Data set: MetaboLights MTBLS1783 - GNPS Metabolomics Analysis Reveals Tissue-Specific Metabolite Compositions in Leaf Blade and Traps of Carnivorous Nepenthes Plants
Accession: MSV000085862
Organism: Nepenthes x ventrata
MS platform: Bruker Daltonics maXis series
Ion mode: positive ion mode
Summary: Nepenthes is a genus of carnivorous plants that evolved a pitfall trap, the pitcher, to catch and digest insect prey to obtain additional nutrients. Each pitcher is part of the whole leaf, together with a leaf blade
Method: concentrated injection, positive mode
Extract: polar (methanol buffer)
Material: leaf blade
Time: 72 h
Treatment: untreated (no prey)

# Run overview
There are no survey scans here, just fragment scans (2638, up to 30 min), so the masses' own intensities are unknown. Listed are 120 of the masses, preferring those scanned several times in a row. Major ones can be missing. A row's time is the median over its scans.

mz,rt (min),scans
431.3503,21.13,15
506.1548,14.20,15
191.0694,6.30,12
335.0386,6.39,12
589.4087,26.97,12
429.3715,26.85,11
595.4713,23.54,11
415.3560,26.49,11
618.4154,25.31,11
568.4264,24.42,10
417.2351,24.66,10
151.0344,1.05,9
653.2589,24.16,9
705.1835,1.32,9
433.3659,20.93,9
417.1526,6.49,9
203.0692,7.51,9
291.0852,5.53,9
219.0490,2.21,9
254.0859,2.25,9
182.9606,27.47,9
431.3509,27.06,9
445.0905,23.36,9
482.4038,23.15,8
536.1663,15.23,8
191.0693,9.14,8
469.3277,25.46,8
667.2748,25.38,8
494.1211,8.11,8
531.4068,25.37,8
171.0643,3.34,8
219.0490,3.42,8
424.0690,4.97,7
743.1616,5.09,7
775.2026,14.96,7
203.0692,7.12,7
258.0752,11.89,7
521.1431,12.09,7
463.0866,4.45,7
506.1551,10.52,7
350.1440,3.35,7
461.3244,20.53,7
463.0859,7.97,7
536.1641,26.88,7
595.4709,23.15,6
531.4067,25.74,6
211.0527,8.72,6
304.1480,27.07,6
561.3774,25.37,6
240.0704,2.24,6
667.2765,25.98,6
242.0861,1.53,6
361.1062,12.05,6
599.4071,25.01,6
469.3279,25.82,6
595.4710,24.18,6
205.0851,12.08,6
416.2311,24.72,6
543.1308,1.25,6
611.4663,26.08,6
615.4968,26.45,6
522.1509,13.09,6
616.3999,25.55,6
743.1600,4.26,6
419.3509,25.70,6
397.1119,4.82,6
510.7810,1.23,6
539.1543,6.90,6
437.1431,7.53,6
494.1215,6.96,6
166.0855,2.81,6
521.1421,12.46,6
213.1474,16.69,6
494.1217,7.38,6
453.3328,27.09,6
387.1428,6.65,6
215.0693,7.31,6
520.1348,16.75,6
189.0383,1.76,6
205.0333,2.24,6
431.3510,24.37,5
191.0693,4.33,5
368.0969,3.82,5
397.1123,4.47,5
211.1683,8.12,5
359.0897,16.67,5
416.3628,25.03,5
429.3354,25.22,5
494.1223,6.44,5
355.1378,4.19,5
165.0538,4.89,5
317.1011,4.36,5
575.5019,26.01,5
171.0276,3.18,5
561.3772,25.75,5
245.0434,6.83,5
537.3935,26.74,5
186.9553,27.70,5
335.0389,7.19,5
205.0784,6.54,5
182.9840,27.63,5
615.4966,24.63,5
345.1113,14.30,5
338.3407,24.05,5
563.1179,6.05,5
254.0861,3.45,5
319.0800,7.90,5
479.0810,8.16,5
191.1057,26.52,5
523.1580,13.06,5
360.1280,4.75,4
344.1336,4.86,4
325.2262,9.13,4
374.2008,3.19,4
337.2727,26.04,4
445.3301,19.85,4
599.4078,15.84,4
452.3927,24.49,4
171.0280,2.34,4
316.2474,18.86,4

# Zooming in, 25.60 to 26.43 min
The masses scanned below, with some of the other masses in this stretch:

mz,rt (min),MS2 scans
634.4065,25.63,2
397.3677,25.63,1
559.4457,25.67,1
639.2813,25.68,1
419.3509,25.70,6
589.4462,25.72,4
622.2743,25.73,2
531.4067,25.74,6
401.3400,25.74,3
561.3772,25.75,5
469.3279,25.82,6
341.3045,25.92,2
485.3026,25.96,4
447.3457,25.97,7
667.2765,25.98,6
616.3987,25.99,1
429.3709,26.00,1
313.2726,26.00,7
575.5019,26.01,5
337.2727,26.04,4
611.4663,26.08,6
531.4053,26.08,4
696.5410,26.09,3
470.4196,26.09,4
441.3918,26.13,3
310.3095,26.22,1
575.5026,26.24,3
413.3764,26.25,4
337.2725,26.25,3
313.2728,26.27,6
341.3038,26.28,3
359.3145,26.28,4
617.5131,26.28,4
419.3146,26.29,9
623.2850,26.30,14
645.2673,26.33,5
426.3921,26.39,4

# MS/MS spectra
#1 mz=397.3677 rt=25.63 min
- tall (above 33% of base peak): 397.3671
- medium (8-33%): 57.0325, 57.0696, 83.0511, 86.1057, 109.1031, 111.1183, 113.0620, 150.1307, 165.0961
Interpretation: Low-mass fragments fit 57.0696 C4H9+.

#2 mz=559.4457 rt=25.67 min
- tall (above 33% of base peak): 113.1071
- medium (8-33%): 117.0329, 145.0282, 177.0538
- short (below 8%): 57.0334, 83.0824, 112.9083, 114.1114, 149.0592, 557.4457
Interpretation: Low-mass fragments fit 113.1071 C6H13N2+, 57.0334 C3H5O+.

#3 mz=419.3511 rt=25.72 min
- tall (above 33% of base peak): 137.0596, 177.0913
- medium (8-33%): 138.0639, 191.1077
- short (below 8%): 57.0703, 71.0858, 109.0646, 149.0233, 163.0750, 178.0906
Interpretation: Assigned ions: 177.0913 C11H13O2+, 137.0596 C8H9O2+, 71.0858 C5H11+. Likely formula C27H46O3 ([M+H]+, ion C27H47O3+). (p = 0.94).
Chance of each structure for C27H46O3 [M+H]+: Cc1cc(O)cc2c1OC(C)(CCCC(C)CCCC(C)CCCC(C)CO)CC2, p=0.49 | not listed, p=0.51

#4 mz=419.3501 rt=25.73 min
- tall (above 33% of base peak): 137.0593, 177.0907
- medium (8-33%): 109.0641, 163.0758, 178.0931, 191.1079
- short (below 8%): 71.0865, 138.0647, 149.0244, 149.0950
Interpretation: Assigned ions: 177.0907 C11H13O2+, 149.0950 C10H13O+, 137.0593 C8H9O2+, 109.0641 C7H9O+. Likely formula C27H46O3 ([M+H]+, ion C27H47O3+). (p = 0.94). Likely class: Prenol lipids.
Chance of each structure for C27H46O3 [M+H]+: Cc1cc(O)cc2c1OC(C)(CCCC(C)CCCC(C)CCCC(C)CO)CC2, p=0.49 | not listed, p=0.51

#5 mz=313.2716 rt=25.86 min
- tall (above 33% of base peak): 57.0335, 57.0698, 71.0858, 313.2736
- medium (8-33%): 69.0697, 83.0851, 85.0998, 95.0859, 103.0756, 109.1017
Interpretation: Assigned product ions: 109.1017 C8H13+, 103.0756 C5H11O2+, 83.0851 C6H11+, 71.0858 C5H11+, 57.0698 C4H9+, 57.0335 C3H5O+. Ion formula C19H37O3+; adduct and structure open. (p = 1.00)

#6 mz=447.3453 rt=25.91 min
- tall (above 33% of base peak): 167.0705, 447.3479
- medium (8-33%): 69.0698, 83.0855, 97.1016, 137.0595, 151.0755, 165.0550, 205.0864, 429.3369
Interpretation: Peaks explained: 167.0705 C9H11O3+, 151.0755 C9H11O2+. Ion formula C28H47O4+; adduct and structure open. (p = 0.91)

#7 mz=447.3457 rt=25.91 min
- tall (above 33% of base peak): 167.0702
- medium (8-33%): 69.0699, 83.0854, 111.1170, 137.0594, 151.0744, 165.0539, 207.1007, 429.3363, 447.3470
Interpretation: Assigned ions: 167.0702 C9H11O3+, 165.0539 C9H9O3+, 151.0744 C9H11O2+, 137.0594 C8H9O2+, 83.0854 C6H11+, 69.0699 C5H9+. Ion formula C28H47O4+; adduct and structure open. (p = 0.91)

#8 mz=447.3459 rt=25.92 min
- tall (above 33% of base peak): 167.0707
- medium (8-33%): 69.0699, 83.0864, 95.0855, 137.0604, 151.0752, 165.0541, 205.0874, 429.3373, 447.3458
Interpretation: Assigned product ions: 167.0707 C9H11O3+, 69.0699 C5H9+. Ion formula C28H47O4+; adduct and structure open. (p = 0.91)

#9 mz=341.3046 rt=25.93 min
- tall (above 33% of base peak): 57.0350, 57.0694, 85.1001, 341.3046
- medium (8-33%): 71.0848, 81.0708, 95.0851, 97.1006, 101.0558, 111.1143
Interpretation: Assigned product ions: 97.1006 C7H13+, 95.0851 C7H11+, 85.1001 C6H13+, 57.0694 C4H9+. Ion formula C21H41O3+; adduct and structure open. (p = 0.97)

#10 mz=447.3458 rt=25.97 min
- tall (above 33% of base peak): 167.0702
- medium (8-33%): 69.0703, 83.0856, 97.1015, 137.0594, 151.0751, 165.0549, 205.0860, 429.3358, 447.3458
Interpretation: Fragment formulas: 167.0702 C9H11O3+, 151.0751 C9H11O2+, 69.0703 C5H9+. Ion formula C28H47O4+; adduct and structure open. (p = 0.91)

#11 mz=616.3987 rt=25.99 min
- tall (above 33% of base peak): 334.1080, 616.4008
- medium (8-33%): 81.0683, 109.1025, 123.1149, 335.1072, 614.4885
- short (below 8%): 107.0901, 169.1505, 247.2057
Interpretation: No confident match or formula.

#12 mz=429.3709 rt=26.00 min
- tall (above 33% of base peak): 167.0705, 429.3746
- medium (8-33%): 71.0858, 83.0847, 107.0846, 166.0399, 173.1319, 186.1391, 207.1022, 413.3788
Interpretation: Low-mass fragments fit 173.1319 C13H17+, 107.0846 C8H11+, 83.0847 C6H11+, 71.0858 C5H11+.

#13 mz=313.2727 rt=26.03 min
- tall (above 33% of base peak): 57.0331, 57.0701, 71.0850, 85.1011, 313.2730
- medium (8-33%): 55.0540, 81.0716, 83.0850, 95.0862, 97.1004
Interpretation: Fragment formulas: 85.1011 C6H13+, 71.0850 C5H11+, 57.0701 C4H9+, 57.0331 C3H5O+. Ion formula C19H37O3+; adduct and structure open. (p = 1.00)

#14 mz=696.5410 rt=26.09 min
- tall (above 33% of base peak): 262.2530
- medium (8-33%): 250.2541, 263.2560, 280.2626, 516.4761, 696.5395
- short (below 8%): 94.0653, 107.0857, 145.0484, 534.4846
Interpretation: Fragments: 516.4761 C34H62NO2+, 280.2626 C18H34NO+, 262.2530 C18H32N+, 107.0857 C8H11+. Likely formula C40H73NO8 ([M+H]+, ion C40H74NO8+). (p = 0.91)

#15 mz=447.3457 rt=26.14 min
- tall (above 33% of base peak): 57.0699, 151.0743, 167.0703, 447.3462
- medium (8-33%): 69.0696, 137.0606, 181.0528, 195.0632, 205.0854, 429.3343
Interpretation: Fragment formulas: 429.3343 C28H45O3+, 167.0703 C9H11O3+, 151.0743 C9H11O2+, 57.0699 C4H9+. Ion formula C28H47O4+; adduct and structure open. (p = 0.91)

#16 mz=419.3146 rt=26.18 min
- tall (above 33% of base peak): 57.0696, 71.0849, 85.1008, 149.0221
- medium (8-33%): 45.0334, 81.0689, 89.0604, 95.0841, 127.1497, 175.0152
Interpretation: Assigned ions: 149.0221 C8H5O3+, 85.1008 C6H13+, 71.0849 C5H11+, 57.0696 C4H9+. Likely formula C26H42O4 ([M+H]+, ion C26H43O4+). (p = 0.90).
Chance of each structure for C26H42O4 [M+H]+: Maxacalcitol, C=C1C(=CC=C2CCCC3(C)C2CCC3C(C)OCCC(C)(C)O)CC(O)CC1O, p=0.26 | Diisononyl phthalate, CC(C)CCCCCCOC(=O)c1ccccc1C(=O)OCCCCCCC(C)C, p=0.08 | bis(4,5-dimethylheptyl) benzene-1,2-dicarboxylate, CCC(C)C(C)CCCOC(=O)c1ccccc1C(=O)OCCCC(C)C(C)CC, p=0.06 | bis(4,5,5-trimethylhexyl) benzene-1,2-dicarboxylate, CC(CCCOC(=O)c1ccccc1C(=O)OCCCC(C)C(C)(C)C)C(C)(C)C, p=0.05 | bis(4,6-dimethylheptyl) benzene-1,2-dicarboxylate, CC(C)CC(C)CCCOC(=O)c1ccccc1C(=O)OCCCC(C)CC(C)C, p=0.04 | not listed, p=0.51

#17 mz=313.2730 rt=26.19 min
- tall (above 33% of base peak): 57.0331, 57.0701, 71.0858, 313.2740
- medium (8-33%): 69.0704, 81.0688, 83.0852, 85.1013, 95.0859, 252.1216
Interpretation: Fragments: 95.0859 C7H11+, 71.0858 C5H11+, 57.0701 C4H9+, 57.0331 C3H5O+. Probably MG 16:0, C19H38O4, as [M+H-H2O]+. (p = 0.87)

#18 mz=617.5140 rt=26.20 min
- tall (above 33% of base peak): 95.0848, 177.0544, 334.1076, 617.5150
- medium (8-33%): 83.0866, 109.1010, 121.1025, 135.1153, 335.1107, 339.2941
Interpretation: Tentative composition C39H69O5+. A better scan would help confirm this.

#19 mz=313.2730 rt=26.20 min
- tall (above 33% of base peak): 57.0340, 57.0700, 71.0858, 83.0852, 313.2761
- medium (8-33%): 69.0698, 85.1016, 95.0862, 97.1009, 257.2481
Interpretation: Formula candidates: C19H37O3+, score 0.60. Assuming C19H37O3+: assigned ions: 71.0858 C5H11+, 57.0700 C4H9+.

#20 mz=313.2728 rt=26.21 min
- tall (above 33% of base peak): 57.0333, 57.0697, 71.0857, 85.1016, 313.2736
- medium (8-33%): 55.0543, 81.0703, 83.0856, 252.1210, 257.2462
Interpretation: Probably MG 16:0, C19H38O4, as [M+H-H2O]+. (p = 0.88)

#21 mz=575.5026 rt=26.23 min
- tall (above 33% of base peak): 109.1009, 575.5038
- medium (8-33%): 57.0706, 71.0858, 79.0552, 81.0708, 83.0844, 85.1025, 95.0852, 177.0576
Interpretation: Fragment formulas: 109.1009 C8H13+, 95.0852 C7H11+, 57.0706 C4H9+. Tentative composition C37H67O4+.

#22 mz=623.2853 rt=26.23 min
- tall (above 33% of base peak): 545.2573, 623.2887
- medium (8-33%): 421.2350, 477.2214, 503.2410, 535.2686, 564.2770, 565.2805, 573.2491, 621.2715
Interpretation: Peaks explained: 573.2491 C34H38ClN2O4+, 565.2805 C33H42ClN2O4+, 503.2410 C31H35O6+. Tentative composition C35H44ClN2O6+.

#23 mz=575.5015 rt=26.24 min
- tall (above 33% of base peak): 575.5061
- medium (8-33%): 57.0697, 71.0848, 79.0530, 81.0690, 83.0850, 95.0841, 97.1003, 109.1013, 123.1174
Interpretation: Low-mass fragments fit 109.1013 C8H13+, 97.1003 C7H13+, 83.0850 C6H11+, 71.0848 C5H11+, 57.0697 C4H9+.

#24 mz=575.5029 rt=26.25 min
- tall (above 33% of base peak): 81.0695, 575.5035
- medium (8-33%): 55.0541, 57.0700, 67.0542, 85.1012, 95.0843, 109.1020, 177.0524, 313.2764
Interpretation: Tentative composition C37H67O4+. A better scan would help confirm this. (p = 0.90)

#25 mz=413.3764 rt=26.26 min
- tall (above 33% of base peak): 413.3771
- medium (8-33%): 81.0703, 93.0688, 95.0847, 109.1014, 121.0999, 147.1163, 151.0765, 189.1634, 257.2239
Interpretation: Assigned ions: 189.1634 C14H21+, 147.1163 C11H15+, 95.0847 C7H11+. Ion formula C29H49O+; adduct and structure open. (p = 0.99)

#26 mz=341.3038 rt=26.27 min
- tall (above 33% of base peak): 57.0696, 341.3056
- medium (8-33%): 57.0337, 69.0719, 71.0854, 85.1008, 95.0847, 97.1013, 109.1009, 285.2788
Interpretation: Fragments: 71.0854 C5H11+, 57.0696 C4H9+, 57.0337 C3H5O+. Ion formula C21H41O3+; adduct and structure open. (p = 1.00) Likely class: Glycerolipids.

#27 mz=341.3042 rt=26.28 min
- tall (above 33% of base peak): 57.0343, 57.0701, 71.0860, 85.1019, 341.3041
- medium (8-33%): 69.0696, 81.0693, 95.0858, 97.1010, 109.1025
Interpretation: Peaks explained: 71.0860 C5H11+, 57.0701 C4H9+. Probably MG 18:0, C21H42O4, as [M+H-H2O]+. (p = 0.79)

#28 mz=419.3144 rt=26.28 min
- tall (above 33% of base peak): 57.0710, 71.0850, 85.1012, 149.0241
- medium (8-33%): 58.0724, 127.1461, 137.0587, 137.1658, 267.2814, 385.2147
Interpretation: Peaks explained: 137.0587 C8H9O2+, 85.1012 C6H13+, 71.0850 C5H11+. Likely formula C26H42O4 ([M+H]+, ion C26H43O4+).

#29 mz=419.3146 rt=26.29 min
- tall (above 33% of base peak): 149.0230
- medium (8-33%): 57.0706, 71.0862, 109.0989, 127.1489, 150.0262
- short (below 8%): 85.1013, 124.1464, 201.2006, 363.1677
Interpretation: Likely formula C26H42O4 ([M+H]+, ion C26H43O4+). (p = 0.86). Likely class: Benzene and substituted derivatives. A better scan would help confirm this.
Chance of each structure for C26H42O4 [M+H]+: Maxacalcitol, C=C1C(=CC=C2CCCC3(C)C2CCC3C(C)OCCC(C)(C)O)CC(O)CC1O, p=0.21 | bis(4,5-dimethylheptyl) benzene-1,2-dicarboxylate, CCC(C)C(C)CCCOC(=O)c1ccccc1C(=O)OCCCC(C)C(C)CC, p=0.07 | Diisononyl phthalate, CC(C)CCCCCCOC(=O)c1ccccc1C(=O)OCCCCCCC(C)C, p=0.06 | bis(4,5,5-trimethylhexyl) benzene-1,2-dicarboxylate, CC(CCCOC(=O)c1ccccc1C(=O)OCCCC(C)C(C)(C)C)C(C)(C)C, p=0.04 | CCCCC(C)CCCOC(=O)c1ccccc1C(=O)OCCCCCCC(C)C, p=0.03 | not listed, p=0.59

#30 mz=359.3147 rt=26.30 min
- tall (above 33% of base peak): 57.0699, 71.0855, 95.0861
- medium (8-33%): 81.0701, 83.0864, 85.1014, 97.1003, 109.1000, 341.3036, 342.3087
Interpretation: Appears at about the same time as scan 27, and the two masses fit one molecule, C21H42O4, as [M+H-H2O]+ there and [M+H]+ here. Precursor loses H2O to 341.3036. Fragments: 95.0861 C7H11+, 71.0855 C5H11+, 57.0699 C4H9+. A weak lead: MG 18:0, C21H42O4, [M+H]+. (p = 0.55)

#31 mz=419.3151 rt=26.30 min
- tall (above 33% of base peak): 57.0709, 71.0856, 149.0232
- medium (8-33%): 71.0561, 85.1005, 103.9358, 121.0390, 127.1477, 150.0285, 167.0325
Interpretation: Assigned ions: 149.0232 C8H5O3+, 127.1477 C9H19+, 85.1005 C6H13+, 71.0856 C5H11+. Ion formula C26H43O4+; adduct and structure open. (p = 0.98). Likely class: Benzene and substituted derivatives.
Chance of each structure for C26H42O4 [M+H]+: Diisononyl phthalate, CC(C)CCCCCCOC(=O)c1ccccc1C(=O)OCCCCCCC(C)C, p=0.10 | Maxacalcitol, C=C1C(=CC=C2CCCC3(C)C2CCC3C(C)OCCC(C)(C)O)CC(O)CC1O, p=0.08 | bis(4,6-dimethylheptyl) benzene-1,2-dicarboxylate, CC(C)CC(C)CCCOC(=O)c1ccccc1C(=O)OCCCC(C)CC(C)C, p=0.07 | bis(3,4,4-trimethylhexyl) benzene-1,2-dicarboxylate, CCC(C)(C)C(C)CCOC(=O)c1ccccc1C(=O)OCCC(C)C(C)(C)CC, p=0.04 | not listed, p=0.71

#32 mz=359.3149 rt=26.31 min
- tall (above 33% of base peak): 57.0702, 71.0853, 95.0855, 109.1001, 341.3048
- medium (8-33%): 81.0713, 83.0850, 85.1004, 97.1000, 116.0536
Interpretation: Elutes with scan 27, and the two masses fit one molecule, C21H42O4, as [M+H-H2O]+ there and [M+H]+ here. Precursor loses H2O to 341.3048. Fragments: 109.1001 C8H13+, 71.0853 C5H11+, 57.0702 C4H9+. A weak lead: MG 18:0, C21H42O4, [M+H]+. (p = 0.56)

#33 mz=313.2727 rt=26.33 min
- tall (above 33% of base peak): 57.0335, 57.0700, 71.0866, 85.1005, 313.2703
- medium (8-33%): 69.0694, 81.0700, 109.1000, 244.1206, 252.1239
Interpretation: Low-mass fragments fit 85.1005 C6H13+, 81.0700 C6H9+, 69.0694 C5H9+, 57.0700 C4H9+, 57.0335 C3H5O+.

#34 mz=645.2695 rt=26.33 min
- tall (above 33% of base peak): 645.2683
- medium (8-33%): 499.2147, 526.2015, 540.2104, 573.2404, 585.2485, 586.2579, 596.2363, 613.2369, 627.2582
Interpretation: Precursor loses H2O to 627.2582, C2H4O2 to 585.2485.

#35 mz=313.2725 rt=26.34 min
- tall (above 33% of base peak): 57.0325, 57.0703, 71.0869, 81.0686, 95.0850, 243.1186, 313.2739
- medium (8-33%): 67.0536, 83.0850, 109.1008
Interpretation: Assigned product ions: 95.0850 C7H11+, 57.0703 C4H9+. A weak lead: MG 16:0, C19H38O4, [M+H-H2O]+.

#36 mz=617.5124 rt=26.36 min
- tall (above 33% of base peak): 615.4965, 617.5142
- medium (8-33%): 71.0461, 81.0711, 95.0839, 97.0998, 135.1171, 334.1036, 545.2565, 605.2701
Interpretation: Tentative composition C39H69O5+. Much of the strong signal is not assigned to this ion.

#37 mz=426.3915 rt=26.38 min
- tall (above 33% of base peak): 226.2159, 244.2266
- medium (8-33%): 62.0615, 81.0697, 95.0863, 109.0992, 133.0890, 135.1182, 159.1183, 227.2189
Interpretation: Likely formula C26H51NO3 ([M+H]+, ion C26H52NO3+). A better scan would help confirm this. (p = 0.76)

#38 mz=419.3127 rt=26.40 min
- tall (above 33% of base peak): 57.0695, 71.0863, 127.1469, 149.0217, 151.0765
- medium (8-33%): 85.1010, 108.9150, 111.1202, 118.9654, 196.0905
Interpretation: Ion formula C26H43O4+; adduct and structure open. A better scan would help confirm this.

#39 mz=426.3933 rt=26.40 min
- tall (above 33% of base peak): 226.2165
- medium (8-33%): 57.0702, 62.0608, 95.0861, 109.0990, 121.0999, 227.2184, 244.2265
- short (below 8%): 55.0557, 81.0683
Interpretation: Tentative composition C26H52NO3+. (p = 0.83)

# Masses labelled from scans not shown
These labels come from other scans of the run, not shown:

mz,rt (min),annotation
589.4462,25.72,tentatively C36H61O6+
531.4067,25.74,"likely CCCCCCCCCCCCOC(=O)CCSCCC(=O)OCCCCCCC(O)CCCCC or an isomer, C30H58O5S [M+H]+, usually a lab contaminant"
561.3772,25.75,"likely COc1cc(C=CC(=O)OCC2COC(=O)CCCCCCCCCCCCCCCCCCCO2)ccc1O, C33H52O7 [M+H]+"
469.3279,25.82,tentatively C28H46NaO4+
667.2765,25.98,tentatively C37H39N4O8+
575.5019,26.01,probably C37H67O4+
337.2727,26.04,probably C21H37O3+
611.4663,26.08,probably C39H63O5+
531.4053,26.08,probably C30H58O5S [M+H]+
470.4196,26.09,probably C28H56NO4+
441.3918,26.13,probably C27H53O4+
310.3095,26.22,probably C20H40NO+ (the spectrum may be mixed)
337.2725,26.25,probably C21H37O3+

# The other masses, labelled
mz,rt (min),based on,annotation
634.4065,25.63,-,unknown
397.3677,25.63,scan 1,unknown
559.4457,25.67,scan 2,unknown
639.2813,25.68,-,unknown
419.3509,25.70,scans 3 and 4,probably C27H46O3 [M+H]+
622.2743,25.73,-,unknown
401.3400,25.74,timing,probably [M+H-H2O]+ of the molecule that gives 419.3509 (C27H46O3)
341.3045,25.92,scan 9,C21H41O3+
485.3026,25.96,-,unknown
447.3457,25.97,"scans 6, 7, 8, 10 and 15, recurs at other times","C28H47O4+ (perhaps background, or a peak's tail)"
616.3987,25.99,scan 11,unknown
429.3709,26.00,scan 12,unknown
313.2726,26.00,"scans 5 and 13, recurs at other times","C19H37O3+ (perhaps background, or a peak's tail)"
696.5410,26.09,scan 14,probably C40H73NO8 [M+H]+
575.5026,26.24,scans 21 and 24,tentatively C37H67O4+
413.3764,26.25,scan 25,C29H49O+
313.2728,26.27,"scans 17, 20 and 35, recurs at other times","likely MG 16:0, C19H38O4 [M+H-H2O]+ (perhaps background, or a peak's tail)"
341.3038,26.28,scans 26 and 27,"likely MG 18:0, C21H42O4 [M+H-H2O]+"
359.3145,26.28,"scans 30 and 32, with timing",probably [M+H]+ of the molecule that gives 341.3038 (likely MG 18:0)
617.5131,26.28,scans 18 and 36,tentatively C39H69O5+
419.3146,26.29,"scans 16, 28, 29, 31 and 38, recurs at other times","probably C26H42O4 [M+H]+ (perhaps background, or a peak's tail)"
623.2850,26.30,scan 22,tentatively C35H44ClN2O6+
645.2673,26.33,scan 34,unknown
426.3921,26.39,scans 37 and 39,probably C26H51NO3 [M+H]+

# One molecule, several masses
- At 25.70 min, 2 masses probably come from one molecule, C27H46O3: 419.3509 [M+H]+ and 401.3400 [M+H-H2O]+.
- At 26.28 min, 2 masses probably come from one molecule, likely MG 18:0 (C21H42O4): 341.3038 [M+H-H2O]+ and 359.3145 [M+H]+.